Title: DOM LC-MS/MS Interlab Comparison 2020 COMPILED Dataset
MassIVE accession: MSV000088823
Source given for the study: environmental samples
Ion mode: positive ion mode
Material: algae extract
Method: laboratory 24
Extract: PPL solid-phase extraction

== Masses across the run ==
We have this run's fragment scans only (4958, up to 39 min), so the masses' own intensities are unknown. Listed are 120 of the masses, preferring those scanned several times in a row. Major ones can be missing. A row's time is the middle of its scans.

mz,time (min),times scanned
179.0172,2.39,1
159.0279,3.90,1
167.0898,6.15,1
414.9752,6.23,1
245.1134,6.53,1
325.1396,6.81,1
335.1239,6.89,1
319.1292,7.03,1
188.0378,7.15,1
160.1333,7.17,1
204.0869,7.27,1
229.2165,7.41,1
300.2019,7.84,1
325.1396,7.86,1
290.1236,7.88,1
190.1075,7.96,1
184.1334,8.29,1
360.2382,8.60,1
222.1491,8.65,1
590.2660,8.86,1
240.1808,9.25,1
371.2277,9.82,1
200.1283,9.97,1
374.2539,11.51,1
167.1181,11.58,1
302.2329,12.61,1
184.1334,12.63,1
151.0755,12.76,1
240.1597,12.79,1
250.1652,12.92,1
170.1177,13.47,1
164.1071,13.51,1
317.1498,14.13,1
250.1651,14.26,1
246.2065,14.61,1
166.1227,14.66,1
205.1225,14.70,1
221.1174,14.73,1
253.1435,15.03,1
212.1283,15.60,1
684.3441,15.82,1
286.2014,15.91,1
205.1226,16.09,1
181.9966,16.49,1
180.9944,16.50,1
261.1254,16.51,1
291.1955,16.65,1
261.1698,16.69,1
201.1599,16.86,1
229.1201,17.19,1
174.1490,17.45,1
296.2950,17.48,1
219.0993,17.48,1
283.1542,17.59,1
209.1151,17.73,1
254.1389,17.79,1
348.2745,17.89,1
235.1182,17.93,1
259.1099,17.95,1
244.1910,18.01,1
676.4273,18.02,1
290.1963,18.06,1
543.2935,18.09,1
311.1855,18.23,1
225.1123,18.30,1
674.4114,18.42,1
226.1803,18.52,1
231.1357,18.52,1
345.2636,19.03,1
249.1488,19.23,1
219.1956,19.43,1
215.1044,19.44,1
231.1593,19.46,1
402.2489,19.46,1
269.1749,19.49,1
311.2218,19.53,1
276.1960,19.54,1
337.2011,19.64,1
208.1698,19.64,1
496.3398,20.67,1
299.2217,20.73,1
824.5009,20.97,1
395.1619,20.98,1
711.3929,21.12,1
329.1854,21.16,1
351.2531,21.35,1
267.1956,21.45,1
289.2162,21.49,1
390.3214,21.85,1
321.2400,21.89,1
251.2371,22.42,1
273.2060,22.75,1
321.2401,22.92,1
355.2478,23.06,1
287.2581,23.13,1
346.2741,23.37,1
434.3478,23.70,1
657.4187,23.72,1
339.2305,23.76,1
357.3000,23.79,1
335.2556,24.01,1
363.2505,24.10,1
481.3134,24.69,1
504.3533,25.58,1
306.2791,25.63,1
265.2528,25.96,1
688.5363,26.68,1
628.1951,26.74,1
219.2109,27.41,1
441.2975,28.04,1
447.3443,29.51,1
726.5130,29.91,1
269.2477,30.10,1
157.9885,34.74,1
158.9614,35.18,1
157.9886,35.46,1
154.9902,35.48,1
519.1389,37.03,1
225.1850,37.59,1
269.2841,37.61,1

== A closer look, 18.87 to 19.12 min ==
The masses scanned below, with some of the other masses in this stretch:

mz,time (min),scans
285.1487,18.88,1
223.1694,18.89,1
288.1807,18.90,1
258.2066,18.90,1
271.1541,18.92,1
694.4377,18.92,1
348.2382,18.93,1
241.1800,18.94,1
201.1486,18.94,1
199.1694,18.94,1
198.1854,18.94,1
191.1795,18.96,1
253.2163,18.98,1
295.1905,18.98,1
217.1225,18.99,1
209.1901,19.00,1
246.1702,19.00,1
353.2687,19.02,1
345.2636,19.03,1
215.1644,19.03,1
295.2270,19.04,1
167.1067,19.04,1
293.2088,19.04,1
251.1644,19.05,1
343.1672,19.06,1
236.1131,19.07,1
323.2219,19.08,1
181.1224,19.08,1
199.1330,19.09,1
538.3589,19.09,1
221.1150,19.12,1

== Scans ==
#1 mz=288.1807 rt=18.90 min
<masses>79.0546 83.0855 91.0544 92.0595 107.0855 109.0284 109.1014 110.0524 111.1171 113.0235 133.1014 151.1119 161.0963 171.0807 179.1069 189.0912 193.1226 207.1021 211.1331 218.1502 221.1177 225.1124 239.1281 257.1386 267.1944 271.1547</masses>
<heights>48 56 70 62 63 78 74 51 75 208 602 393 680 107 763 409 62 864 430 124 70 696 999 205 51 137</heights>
The ion is C14H26NO5+. Estimated probability 1.00.
Fragment ions:
79.0546: C6H7+
83.0855: C6H11+
91.0544: C7H7+
107.0855: C8H11+
109.0284: C6H5O2+
109.1014: C8H13+
111.1171: C8H15+
113.0235: C5H5O3+
133.1014: C10H13+
151.1119: C10H15O+
161.0963: C11H13O+
171.0807: C12H11O+
179.1069: C11H15O2+
189.0912: C12H13O2+
193.1226: C12H17O2+
207.1021: C12H15O3+
211.1331: C12H19O3+ (C2H7NO2 lost)
221.1177: C13H17O3+
225.1124: C12H17O4+
239.1281: C13H19O4+
257.1386: C13H21O5+ (CH5N lost)
271.1547: C14H23O5+ (NH3 lost)

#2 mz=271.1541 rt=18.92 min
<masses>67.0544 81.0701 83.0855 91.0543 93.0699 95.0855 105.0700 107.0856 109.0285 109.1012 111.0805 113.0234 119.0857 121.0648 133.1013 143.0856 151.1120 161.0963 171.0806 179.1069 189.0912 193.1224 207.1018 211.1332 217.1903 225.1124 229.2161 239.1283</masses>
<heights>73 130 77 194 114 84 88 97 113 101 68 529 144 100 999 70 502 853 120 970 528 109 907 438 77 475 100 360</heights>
Ion C14H23O5+, likely [M+H]+ of C14H22O5; structure open. Estimated probability 0.96.
Fragment ions:
67.0544: C5H7+
81.0701: C6H9+
83.0855: C6H11+
91.0543: C7H7+
93.0699: C7H9+
95.0855: C7H11+
105.0700: C8H9+
107.0856: C8H11+
109.0285: C6H5O2+
109.1012: C8H13+
111.0805: C7H11O+
113.0234: C5H5O3+
119.0857: C9H11+
121.0648: C8H9O+
133.1013: C10H13+
143.0856: C11H11+
151.1120: C10H15O+
161.0963: C11H13O+
171.0806: C12H11O+
179.1069: C11H15O2+ (C3H8O3 lost)
189.0912: C12H13O2+
193.1224: C12H17O2+ (C2H6O3 lost)
207.1018: C12H15O3+
211.1332: C12H19O3+ (C2H4O2 lost)
225.1124: C12H17O4+ (C2H6O lost)
239.1283: C13H19O4+ (CH4O lost)
Possible structures for C14H22O5 [M+H]+ (probability):
dimethyl 4-oxododec-2-enedioate, COC(=O)C=CC(=O)CCCCCCCC(=O)OC (0.17)
something else (0.83)

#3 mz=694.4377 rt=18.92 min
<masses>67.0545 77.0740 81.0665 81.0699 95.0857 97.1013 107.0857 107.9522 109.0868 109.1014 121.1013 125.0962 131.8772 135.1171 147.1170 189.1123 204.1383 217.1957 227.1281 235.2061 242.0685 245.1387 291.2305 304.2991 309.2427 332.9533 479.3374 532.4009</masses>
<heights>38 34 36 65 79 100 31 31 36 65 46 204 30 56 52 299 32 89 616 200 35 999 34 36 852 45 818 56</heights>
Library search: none. Formula: undetermined. Low-mass fragments fit 147.1170 C11H15+, 135.1171 C10H15+, 125.0962 C8H13O+, 109.1014 C8H13+, 97.1013 C7H13+, 95.0857 C7H11+, 81.0699 C6H9+.

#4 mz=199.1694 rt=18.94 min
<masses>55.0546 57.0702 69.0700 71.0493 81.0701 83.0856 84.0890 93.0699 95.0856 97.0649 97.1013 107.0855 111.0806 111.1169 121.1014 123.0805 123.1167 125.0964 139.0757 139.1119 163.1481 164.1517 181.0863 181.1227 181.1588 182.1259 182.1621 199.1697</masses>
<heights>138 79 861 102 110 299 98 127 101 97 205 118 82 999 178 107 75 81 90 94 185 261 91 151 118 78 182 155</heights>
The ion is C12H23O2+. Estimated probability 1.00.
Fragment ions:
55.0546: C4H7+
57.0702: C4H9+
69.0700: C5H9+
71.0493: C4H7O+
81.0701: C6H9+
83.0856: C6H11+
93.0699: C7H9+
95.0856: C7H11+
97.0649: C6H9O+
97.1013: C7H13+
107.0855: C8H11+
111.0806: C7H11O+ (C5H12O lost)
111.1169: C8H15+ (C4H8O2 lost)
123.1167: C9H15+ (C3H8O2 lost)
125.0964: C8H13O+ (C4H10O lost)
139.1119: C9H15O+ (C3H8O lost)
163.1481: C12H19+ (2 H2O lost)
181.1588: C12H21O+ (H2O lost)
199.1697: C12H23O2+ (precursor)

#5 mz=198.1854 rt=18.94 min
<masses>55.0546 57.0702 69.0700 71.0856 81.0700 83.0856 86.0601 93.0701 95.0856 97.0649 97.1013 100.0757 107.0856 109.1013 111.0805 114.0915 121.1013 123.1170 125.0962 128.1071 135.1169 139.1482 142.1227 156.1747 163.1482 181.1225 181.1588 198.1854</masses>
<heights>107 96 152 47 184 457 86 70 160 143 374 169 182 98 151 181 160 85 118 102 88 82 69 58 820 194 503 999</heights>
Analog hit: 12-Hydroxy lauric acid | O=C(O)CCCCCCCCCCCO | [M+H-H2O]+ | delta -0.9840 | +HN -O. Ion formula C12H24NO+. Reads as O replaced by NH (such as acid to amide).
Fragment ions:
55.0546: C4H7+
57.0702: C4H9+
69.0700: C5H9+
71.0856: C5H11+
81.0700: C6H9+
83.0856: C6H11+
93.0701: C7H9+
95.0856: C7H11+
97.0649: C6H9O+
97.1013: C7H13+
100.0757: C5H10NO+ (C7H14 lost)
107.0856: C8H11+
109.1013: C8H13+ (C4H11NO lost)
111.0805: C7H11O+ (C5H13N lost)
114.0915: C6H12NO+ (C6H12 lost)
123.1170: C9H15+ (C3H9NO lost)
125.0962: C8H13O+ (C4H11N lost)
128.1071: C7H14NO+ (C5H10 lost)
135.1169: C10H15+
139.1482: C10H19+ (C2H5NO lost)
142.1227: C8H16NO+ (C4H8 lost)
163.1482: C12H19+ (H2O + NH3 lost)
181.1588: C12H21O+ (NH3 lost)
198.1854: C12H24NO+ (precursor)

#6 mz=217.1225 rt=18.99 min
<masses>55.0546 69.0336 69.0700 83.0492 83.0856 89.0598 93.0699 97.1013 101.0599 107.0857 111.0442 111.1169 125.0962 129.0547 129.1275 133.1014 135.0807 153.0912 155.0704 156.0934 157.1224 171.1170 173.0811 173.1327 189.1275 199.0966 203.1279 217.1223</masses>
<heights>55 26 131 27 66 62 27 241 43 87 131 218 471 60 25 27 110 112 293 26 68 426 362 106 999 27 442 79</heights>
The ion is C14H17O2+. Estimated probability 0.99.
Fragment ions:
55.0546: C4H7+
69.0700: C5H9+
83.0856: C6H11+
97.1013: C7H13+
101.0599: C5H9O2+
107.0857: C8H11+
111.0442: C6H7O2+
125.0962: C8H13O+ (C6H4O lost)
135.0807: C9H11O+ (C5H6O lost)
153.0912: C9H13O2+ (C5H4 lost)
171.1170: C13H15+ (CH2O2 lost)
173.1327: C13H17+ (CO2 lost)
189.1275: C13H17O+ (CO lost)
217.1223: C14H17O2+ (precursor)

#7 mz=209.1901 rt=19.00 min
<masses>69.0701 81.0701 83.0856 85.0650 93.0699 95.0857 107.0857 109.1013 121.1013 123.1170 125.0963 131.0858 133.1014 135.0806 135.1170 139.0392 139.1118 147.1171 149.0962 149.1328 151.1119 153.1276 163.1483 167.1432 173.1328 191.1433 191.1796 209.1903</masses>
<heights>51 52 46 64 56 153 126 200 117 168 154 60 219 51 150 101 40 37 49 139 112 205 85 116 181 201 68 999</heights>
The ion is C14H25O+. Estimated probability 1.00.
Fragment ions:
69.0701: C5H9+
81.0701: C6H9+
83.0856: C6H11+
85.0650: C5H9O+
93.0699: C7H9+
95.0857: C7H11+
107.0857: C8H11+
109.1013: C8H13+
123.1170: C9H15+ (C5H10O lost)
125.0963: C8H13O+ (C6H12 lost)
135.1170: C10H15+ (C4H10O lost)
139.1118: C9H15O+ (C5H10 lost)
147.1171: C11H15+
149.1328: C11H17+ (C3H8O lost)
151.1119: C10H15O+ (C4H10 lost)
153.1276: C10H17O+ (C4H8 lost)
163.1483: C12H19+ (C2H6O lost)
167.1432: C11H19O+ (C3H6 lost)
191.1796: C14H23+ (H2O lost)
209.1903: C14H25O+ (precursor)

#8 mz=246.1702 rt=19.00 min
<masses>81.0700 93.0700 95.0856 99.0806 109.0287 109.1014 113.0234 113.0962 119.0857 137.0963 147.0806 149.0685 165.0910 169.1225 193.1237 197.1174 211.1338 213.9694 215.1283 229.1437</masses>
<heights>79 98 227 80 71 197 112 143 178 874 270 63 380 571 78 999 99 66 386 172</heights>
The ion is C12H24NO4+. Estimated probability 1.00.
Fragment ions:
81.0700: C6H9+
93.0700: C7H9+
95.0856: C7H11+
99.0806: C6H11O+
109.0287: C6H5O2+
109.1014: C8H13+
113.0234: C5H5O3+
113.0962: C7H13O+
119.0857: C9H11+
137.0963: C9H13O+
147.0806: C10H11O+
165.0910: C10H13O2+
169.1225: C10H17O2+ (C2H7NO2 lost)
197.1174: C11H17O3+
211.1338: C12H19O3+ (H2O + NH3 lost)
215.1283: C11H19O4+ (CH5N lost)
229.1437: C12H21O4+ (NH3 lost)

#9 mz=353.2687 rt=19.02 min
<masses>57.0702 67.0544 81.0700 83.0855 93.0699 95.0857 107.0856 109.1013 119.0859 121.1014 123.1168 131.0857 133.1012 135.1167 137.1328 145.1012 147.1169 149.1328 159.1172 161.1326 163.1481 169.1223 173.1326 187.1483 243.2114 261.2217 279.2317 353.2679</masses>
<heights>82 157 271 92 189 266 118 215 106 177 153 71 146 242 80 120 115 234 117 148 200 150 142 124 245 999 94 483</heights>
The ion is C21H37O4+. Estimated probability 1.00.
Fragment ions:
57.0702: C4H9+
67.0544: C5H7+
81.0700: C6H9+
83.0855: C6H11+
93.0699: C7H9+
95.0857: C7H11+
107.0856: C8H11+
109.1013: C8H13+
119.0859: C9H11+
123.1168: C9H15+
131.0857: C10H11+
133.1012: C10H13+
135.1167: C10H15+
137.1328: C10H17+
145.1012: C11H13+
147.1169: C11H15+
149.1328: C11H17+
159.1172: C12H15+
161.1326: C12H17+
163.1481: C12H19+
169.1223: C10H17O2+
173.1326: C13H17+
187.1483: C14H19+
243.2114: C18H27+
261.2217: C18H29O+ (C3H8O3 lost)
279.2317: C18H31O2+ (C3H6O2 lost)
353.2679: C21H37O4+ (precursor)

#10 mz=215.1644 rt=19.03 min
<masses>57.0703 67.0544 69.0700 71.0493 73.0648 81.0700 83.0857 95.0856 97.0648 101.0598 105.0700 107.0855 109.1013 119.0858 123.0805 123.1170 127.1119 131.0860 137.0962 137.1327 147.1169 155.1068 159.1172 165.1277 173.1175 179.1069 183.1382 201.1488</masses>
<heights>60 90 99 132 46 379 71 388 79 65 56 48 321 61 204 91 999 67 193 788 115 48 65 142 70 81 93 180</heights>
Ion C12H23O3+, likely [M+H]+ of C12H22O3; structure open. Estimated probability 0.93.
Fragment ions:
57.0703: C4H9+
67.0544: C5H7+
69.0700: C5H9+
71.0493: C4H7O+
73.0648: C4H9O+
81.0700: C6H9+
83.0857: C6H11+
95.0856: C7H11+
97.0648: C6H9O+
101.0598: C5H9O2+
105.0700: C8H9+
107.0855: C8H11+
109.1013: C8H13+
119.0858: C9H11+
123.1170: C9H15+ (C3H8O3 lost)
127.1119: C8H15O+ (C4H8O2 lost)
131.0860: C10H11+
137.0962: C9H13O+
137.1327: C10H17+ (C2H6O3 lost)
147.1169: C11H15+
155.1068: C9H15O2+ (C3H8O lost)
165.1277: C11H17O+
173.1175: C9H17O3+ (C3H6 lost)
183.1382: C11H19O2+ (CH4O lost)
201.1488: C11H21O3+ (CH2 lost)

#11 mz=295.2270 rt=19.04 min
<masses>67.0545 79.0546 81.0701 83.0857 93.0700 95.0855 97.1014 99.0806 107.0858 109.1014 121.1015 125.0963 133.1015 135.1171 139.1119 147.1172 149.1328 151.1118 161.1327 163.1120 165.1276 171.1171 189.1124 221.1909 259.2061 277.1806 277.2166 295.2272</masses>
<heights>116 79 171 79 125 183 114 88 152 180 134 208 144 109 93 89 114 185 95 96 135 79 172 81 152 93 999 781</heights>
The ion is C18H31O3+. Estimated probability 1.00.
Fragment ions:
67.0545: C5H7+
79.0546: C6H7+
81.0701: C6H9+
83.0857: C6H11+
93.0700: C7H9+
95.0855: C7H11+
97.1014: C7H13+
99.0806: C6H11O+
107.0858: C8H11+
109.1014: C8H13+
125.0963: C8H13O+
133.1015: C10H13+
135.1171: C10H15+
139.1119: C9H15O+
147.1172: C11H15+
149.1328: C11H17+
151.1118: C10H15O+
161.1327: C12H17+
163.1120: C11H15O+
165.1276: C11H17O+
221.1909: C15H25O+ (C3H6O2 lost)
259.2061: C18H27O+ (2 H2O lost)
277.2166: C18H29O2+ (H2O lost)
295.2272: C18H31O3+ (precursor)

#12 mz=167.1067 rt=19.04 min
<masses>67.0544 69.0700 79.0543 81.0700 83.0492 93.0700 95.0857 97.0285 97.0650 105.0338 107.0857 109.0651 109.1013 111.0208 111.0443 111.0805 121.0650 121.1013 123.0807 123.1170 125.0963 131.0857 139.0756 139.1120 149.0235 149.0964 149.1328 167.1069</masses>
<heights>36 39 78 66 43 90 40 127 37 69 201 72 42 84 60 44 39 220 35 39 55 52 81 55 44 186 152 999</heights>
The ion is C10H15O2+. Estimated probability 1.00.
Fragment ions:
67.0544: C5H7+
69.0700: C5H9+ (C5H6O2 lost)
79.0543: C6H7+ (C4H8O2 lost)
81.0700: C6H9+ (C4H6O2 lost)
83.0492: C5H7O+ (C5H8O lost)
93.0700: C7H9+ (C3H6O2 lost)
95.0857: C7H11+ (C3H4O2 lost)
97.0285: C5H5O2+ (C5H10 lost)
97.0650: C6H9O+ (C4H6O lost)
105.0338: C7H5O+
107.0857: C8H11+ (C2H4O2 lost)
109.0651: C7H9O+ (C3H6O lost)
109.1013: C8H13+ (C2H2O2 lost)
111.0443: C6H7O2+ (C4H8 lost)
111.0805: C7H11O+ (C3H4O lost)
121.0650: C8H9O+ (C2H6O lost)
123.0807: C8H11O+ (C2H4O lost)
123.1170: C9H15+ (CO2 lost)
125.0963: C8H13O+ (C2H2O lost)
131.0857: C10H11+ (2 H2O lost)
139.0756: C8H11O2+ (C2H4 lost)
139.1120: C9H15O+ (CO lost)
149.0964: C10H13O+ (H2O lost)
167.1069: C10H15O2+ (precursor)

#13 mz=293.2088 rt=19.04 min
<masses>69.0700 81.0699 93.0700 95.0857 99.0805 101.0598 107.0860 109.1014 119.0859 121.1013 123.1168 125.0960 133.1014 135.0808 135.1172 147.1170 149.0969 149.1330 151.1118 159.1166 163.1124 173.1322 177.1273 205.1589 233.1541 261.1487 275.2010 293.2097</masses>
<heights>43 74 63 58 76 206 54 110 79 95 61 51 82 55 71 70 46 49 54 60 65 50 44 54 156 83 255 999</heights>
Ion C16H30NaO3+, likely [M+Na]+ of C16H30O3; structure open. Another ion of the same compound would help confirm this. Estimated probability 0.74.
Fragment ions:
69.0700: C5H9+
81.0699: C6H9+
93.0700: C7H9+
95.0857: C7H11+
99.0805: C6H11O+
101.0598: C5H9O2+
107.0860: C8H11+
109.1014: C8H13+
119.0859: C9H11+
123.1168: C9H15+
125.0960: C8H13O+
133.1014: C10H13+
135.0808: C9H11O+
135.1172: C10H15+
147.1170: C11H15+
149.0969: C10H13O+
149.1330: C11H17+
151.1118: C10H15O+
159.1166: C12H15+
173.1322: C13H17+
205.1589: C14H21O+
293.2097: C16H30NaO3+ (precursor)

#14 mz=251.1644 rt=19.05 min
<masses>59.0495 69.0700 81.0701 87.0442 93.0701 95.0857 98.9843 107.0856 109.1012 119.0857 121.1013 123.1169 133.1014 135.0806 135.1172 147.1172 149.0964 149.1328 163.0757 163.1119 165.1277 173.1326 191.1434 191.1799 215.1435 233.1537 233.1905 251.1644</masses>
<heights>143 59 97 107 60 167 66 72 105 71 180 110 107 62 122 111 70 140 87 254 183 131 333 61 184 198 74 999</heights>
Ion C15H23O3+, likely [M+H]+ of C15H22O3; structure open. Estimated probability 0.91.
Fragment ions:
59.0495: C3H7O+
69.0700: C5H9+
81.0701: C6H9+
87.0442: C4H7O2+
93.0701: C7H9+
95.0857: C7H11+
107.0856: C8H11+
109.1012: C8H13+
119.0857: C9H11+
123.1169: C9H15+
133.1014: C10H13+
135.0806: C9H11O+
135.1172: C10H15+
147.1172: C11H15+
149.0964: C10H13O+
149.1328: C11H17+
163.0757: C10H11O2+ (C5H12O lost)
163.1119: C11H15O+ (C4H8O2 lost)
165.1277: C11H17O+ (C4H6O2 lost)
173.1326: C13H17+ (C2H6O3 lost)
191.1434: C13H19O+ (C2H4O2 lost)
215.1435: C15H19O+ (2 H2O lost)
233.1537: C15H21O2+ (H2O lost)
251.1644: C15H23O3+ (precursor)

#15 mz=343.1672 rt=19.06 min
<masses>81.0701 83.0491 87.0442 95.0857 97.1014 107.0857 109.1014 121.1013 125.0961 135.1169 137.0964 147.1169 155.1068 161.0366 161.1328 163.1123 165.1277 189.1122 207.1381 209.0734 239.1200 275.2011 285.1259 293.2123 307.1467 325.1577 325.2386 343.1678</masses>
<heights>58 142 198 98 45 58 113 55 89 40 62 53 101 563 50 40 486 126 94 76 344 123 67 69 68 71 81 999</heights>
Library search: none. Tentative formulas, best first: C17H28O5P+ 0.80; C18H28ClO4+ 0.17. Assuming C17H28O5P+: assigned ions: 325.1577 C17H26O4P+, 307.1467 C17H24O3P+, 285.1259 C14H22O4P+, 207.1381 C13H19O2+, 165.1277 C11H17O+, 163.1123 C11H15O+, 161.1328 C12H17+, 161.0366 C6H10O3P+, 155.1068 C9H15O2+, 147.1169 C11H15+, 137.0964 C9H13O+, 135.1169 C10H15+, 125.0961 C8H13O+, 109.1014 C8H13+, 107.0857 C8H11+, 97.1014 C7H13+, 95.0857 C7H11+, 87.0442 C4H7O2+, 83.0491 C5H7O+, 81.0701 C6H9+. Losses from the precursor: H2O to 325.1577, 2 H2O to 307.1467.

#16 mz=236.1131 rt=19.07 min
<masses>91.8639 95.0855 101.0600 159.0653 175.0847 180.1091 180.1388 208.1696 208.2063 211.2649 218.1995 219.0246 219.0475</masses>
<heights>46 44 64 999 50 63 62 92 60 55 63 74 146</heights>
Best ion formula, uncertain: C9H18NO6+. Estimated probability 0.79.
Fragment ions:
95.0855: C7H11+
101.0600: C5H9O2+
159.0653: C7H11O4+ (C2H7NO2 lost)
Possible structures for C9H14O6 [M+NH4]+ (probability):
triacetin, CC(=O)OCC(COC(C)=O)OC(C)=O (0.34)
something else (0.66)

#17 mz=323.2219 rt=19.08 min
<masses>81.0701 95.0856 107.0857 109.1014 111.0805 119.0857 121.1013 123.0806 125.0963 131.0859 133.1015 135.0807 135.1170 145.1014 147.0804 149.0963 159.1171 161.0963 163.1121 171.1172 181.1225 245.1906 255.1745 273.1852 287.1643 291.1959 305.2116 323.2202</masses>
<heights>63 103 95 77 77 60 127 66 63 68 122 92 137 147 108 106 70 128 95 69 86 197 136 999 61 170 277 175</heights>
The ion is C19H31O4+. Estimated probability 1.00.
Fragment ions:
81.0701: C6H9+
95.0856: C7H11+
107.0857: C8H11+
109.1014: C8H13+
111.0805: C7H11O+
119.0857: C9H11+
123.0806: C8H11O+
125.0963: C8H13O+
131.0859: C10H11+
133.1015: C10H13+
135.0807: C9H11O+
135.1170: C10H15+
145.1014: C11H13+
147.0804: C10H11O+
149.0963: C10H13O+
159.1171: C12H15+
161.0963: C11H13O+
163.1121: C11H15O+
171.1172: C13H15+
181.1225: C11H17O2+
245.1906: C17H25O+ (C2H6O3 lost)
255.1745: C18H23O+
273.1852: C18H25O2+
291.1959: C18H27O3+ (CH4O lost)
305.2116: C19H29O3+ (H2O lost)
323.2202: C19H31O4+ (precursor)

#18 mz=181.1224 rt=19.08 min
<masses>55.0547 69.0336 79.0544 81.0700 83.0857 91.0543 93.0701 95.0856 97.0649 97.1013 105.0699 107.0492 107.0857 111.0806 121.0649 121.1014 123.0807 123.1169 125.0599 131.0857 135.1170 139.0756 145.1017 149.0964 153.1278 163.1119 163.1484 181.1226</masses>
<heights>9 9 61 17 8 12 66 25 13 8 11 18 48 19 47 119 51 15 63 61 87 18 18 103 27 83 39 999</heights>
The ion is C11H17O2+. Estimated probability 1.00.
Fragment ions:
55.0547: C4H7+
69.0336: C4H5O+
79.0544: C6H7+
81.0700: C6H9+
83.0857: C6H11+ (C5H6O2 lost)
91.0543: C7H7+ (C4H10O2 lost)
93.0701: C7H9+ (C4H8O2 lost)
95.0856: C7H11+ (C4H6O2 lost)
97.0649: C6H9O+ (C5H8O lost)
97.1013: C7H13+ (C4H4O2 lost)
105.0699: C8H9+ (C3H8O2 lost)
107.0492: C7H7O+ (C4H10O lost)
107.0857: C8H11+ (C3H6O2 lost)
111.0806: C7H11O+ (C4H6O lost)
121.0649: C8H9O+ (C3H8O lost)
123.0807: C8H11O+ (C3H6O lost)
123.1169: C9H15+ (C2H2O2 lost)
125.0599: C7H9O2+ (C4H8 lost)
131.0857: C10H11+
135.1170: C10H15+ (CH2O2 lost)
139.0756: C8H11O2+ (C3H6 lost)
145.1017: C11H13+ (2 H2O lost)
149.0964: C10H13O+ (CH4O lost)
153.1278: C10H17O+ (CO lost)
163.1119: C11H15O+ (H2O lost)
181.1226: C11H17O2+ (precursor)

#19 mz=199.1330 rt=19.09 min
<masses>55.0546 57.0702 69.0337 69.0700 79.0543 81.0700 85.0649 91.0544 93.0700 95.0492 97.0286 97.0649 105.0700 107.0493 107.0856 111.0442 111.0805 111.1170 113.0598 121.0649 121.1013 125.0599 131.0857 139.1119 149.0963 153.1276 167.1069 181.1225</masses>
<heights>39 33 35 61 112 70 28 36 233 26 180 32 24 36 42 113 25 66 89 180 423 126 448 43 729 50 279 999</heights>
The ion is C11H19O3+. Estimated probability 1.00.
Fragment ions:
69.0700: C5H9+
79.0543: C6H7+
81.0700: C6H9+
93.0700: C7H9+
97.0286: C5H5O2+
107.0856: C8H11+ (C3H8O3 lost)
111.0442: C6H7O2+ (C5H12O lost)
111.1170: C8H15+ (C3H4O3 lost)
113.0598: C6H9O2+ (C5H10O lost)
121.0649: C8H9O+
125.0599: C7H9O2+ (C4H10O lost)
131.0857: C10H11+
139.1119: C9H15O+ (C2H4O2 lost)
149.0963: C10H13O+
153.1276: C10H17O+ (CH2O2 lost)
167.1069: C10H15O2+ (CH4O lost)
181.1225: C11H17O2+ (H2O lost)

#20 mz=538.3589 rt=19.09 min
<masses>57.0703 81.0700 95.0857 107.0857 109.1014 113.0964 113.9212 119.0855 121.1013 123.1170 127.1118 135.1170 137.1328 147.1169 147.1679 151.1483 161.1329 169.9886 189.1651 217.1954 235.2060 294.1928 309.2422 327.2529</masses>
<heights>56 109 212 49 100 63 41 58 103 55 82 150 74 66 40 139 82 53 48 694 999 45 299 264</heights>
Ion C26H52NO10+, likely [M+NH4]+ of C26H48O10; structure open. Estimated probability 0.77.
Fragment ions:
57.0703: C4H9+
81.0700: C6H9+
95.0857: C7H11+
107.0857: C8H11+
109.1014: C8H13+
113.0964: C7H13O+
119.0855: C9H11+
123.1170: C9H15+
127.1118: C8H15O+
135.1170: C10H15+
137.1328: C10H17+
147.1169: C11H15+
151.1483: C11H19+
161.1329: C12H17+
217.1954: C16H25+
235.2060: C16H27O+
327.2529: C19H35O4+

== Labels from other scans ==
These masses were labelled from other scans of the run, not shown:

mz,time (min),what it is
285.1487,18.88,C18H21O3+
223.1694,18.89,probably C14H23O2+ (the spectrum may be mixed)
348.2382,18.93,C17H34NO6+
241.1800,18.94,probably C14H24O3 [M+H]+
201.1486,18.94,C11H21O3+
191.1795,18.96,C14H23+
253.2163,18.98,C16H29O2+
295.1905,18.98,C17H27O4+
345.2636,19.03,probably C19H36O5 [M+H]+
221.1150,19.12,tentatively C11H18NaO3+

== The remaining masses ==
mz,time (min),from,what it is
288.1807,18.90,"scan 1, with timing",probably [M+NH4]+ of the molecule that gives 271.1541 (C14H22O5)
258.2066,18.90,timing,probably [M+NH4]+ of the molecule that gives 241.1800 (C14H24O3)
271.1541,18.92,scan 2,probably C14H22O5 [M+H]+
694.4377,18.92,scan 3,unlabelled
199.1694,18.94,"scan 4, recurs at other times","C12H23O2+ (perhaps background, or a peak's tail)"
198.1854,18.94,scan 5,C12H24NO+
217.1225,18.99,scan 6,C14H17O2+
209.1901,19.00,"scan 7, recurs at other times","C14H25O+ (perhaps background, or a peak's tail)"
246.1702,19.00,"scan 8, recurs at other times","C12H24NO4+ (perhaps background, or a peak's tail)"
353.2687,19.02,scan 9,C21H37O4+
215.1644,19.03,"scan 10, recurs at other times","probably C12H22O3 [M+H]+ (perhaps background, or a peak's tail)"
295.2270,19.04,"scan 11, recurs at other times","C18H31O3+ (perhaps background, or a peak's tail)"
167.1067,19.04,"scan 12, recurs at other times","C10H15O2+ (perhaps background, or a peak's tail)"
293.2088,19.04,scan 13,probably C16H30O3 [M+Na]+
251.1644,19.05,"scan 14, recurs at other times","probably C15H22O3 [M+H]+ (perhaps background, or a peak's tail)"
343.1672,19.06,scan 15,unlabelled
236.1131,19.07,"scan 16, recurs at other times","tentatively C9H18NO6+ (perhaps background, or a peak's tail)"
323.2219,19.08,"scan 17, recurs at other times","C19H31O4+ (perhaps background, or a peak's tail)"
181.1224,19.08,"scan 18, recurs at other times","C11H17O2+ (perhaps background, or a peak's tail)"
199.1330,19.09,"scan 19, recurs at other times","C11H19O3+ (perhaps background, or a peak's tail)"
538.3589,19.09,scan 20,probably C26H48O10 [M+NH4]+

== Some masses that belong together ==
- At 18.92 min, 2 masses probably come from one molecule, C14H22O5: 271.1541 [M+H]+ and 288.1807 [M+NH4]+.
- At 18.94 min, 2 masses probably come from one molecule, C14H24O3: 241.1800 [M+H]+ and 258.2066 [M+NH4]+.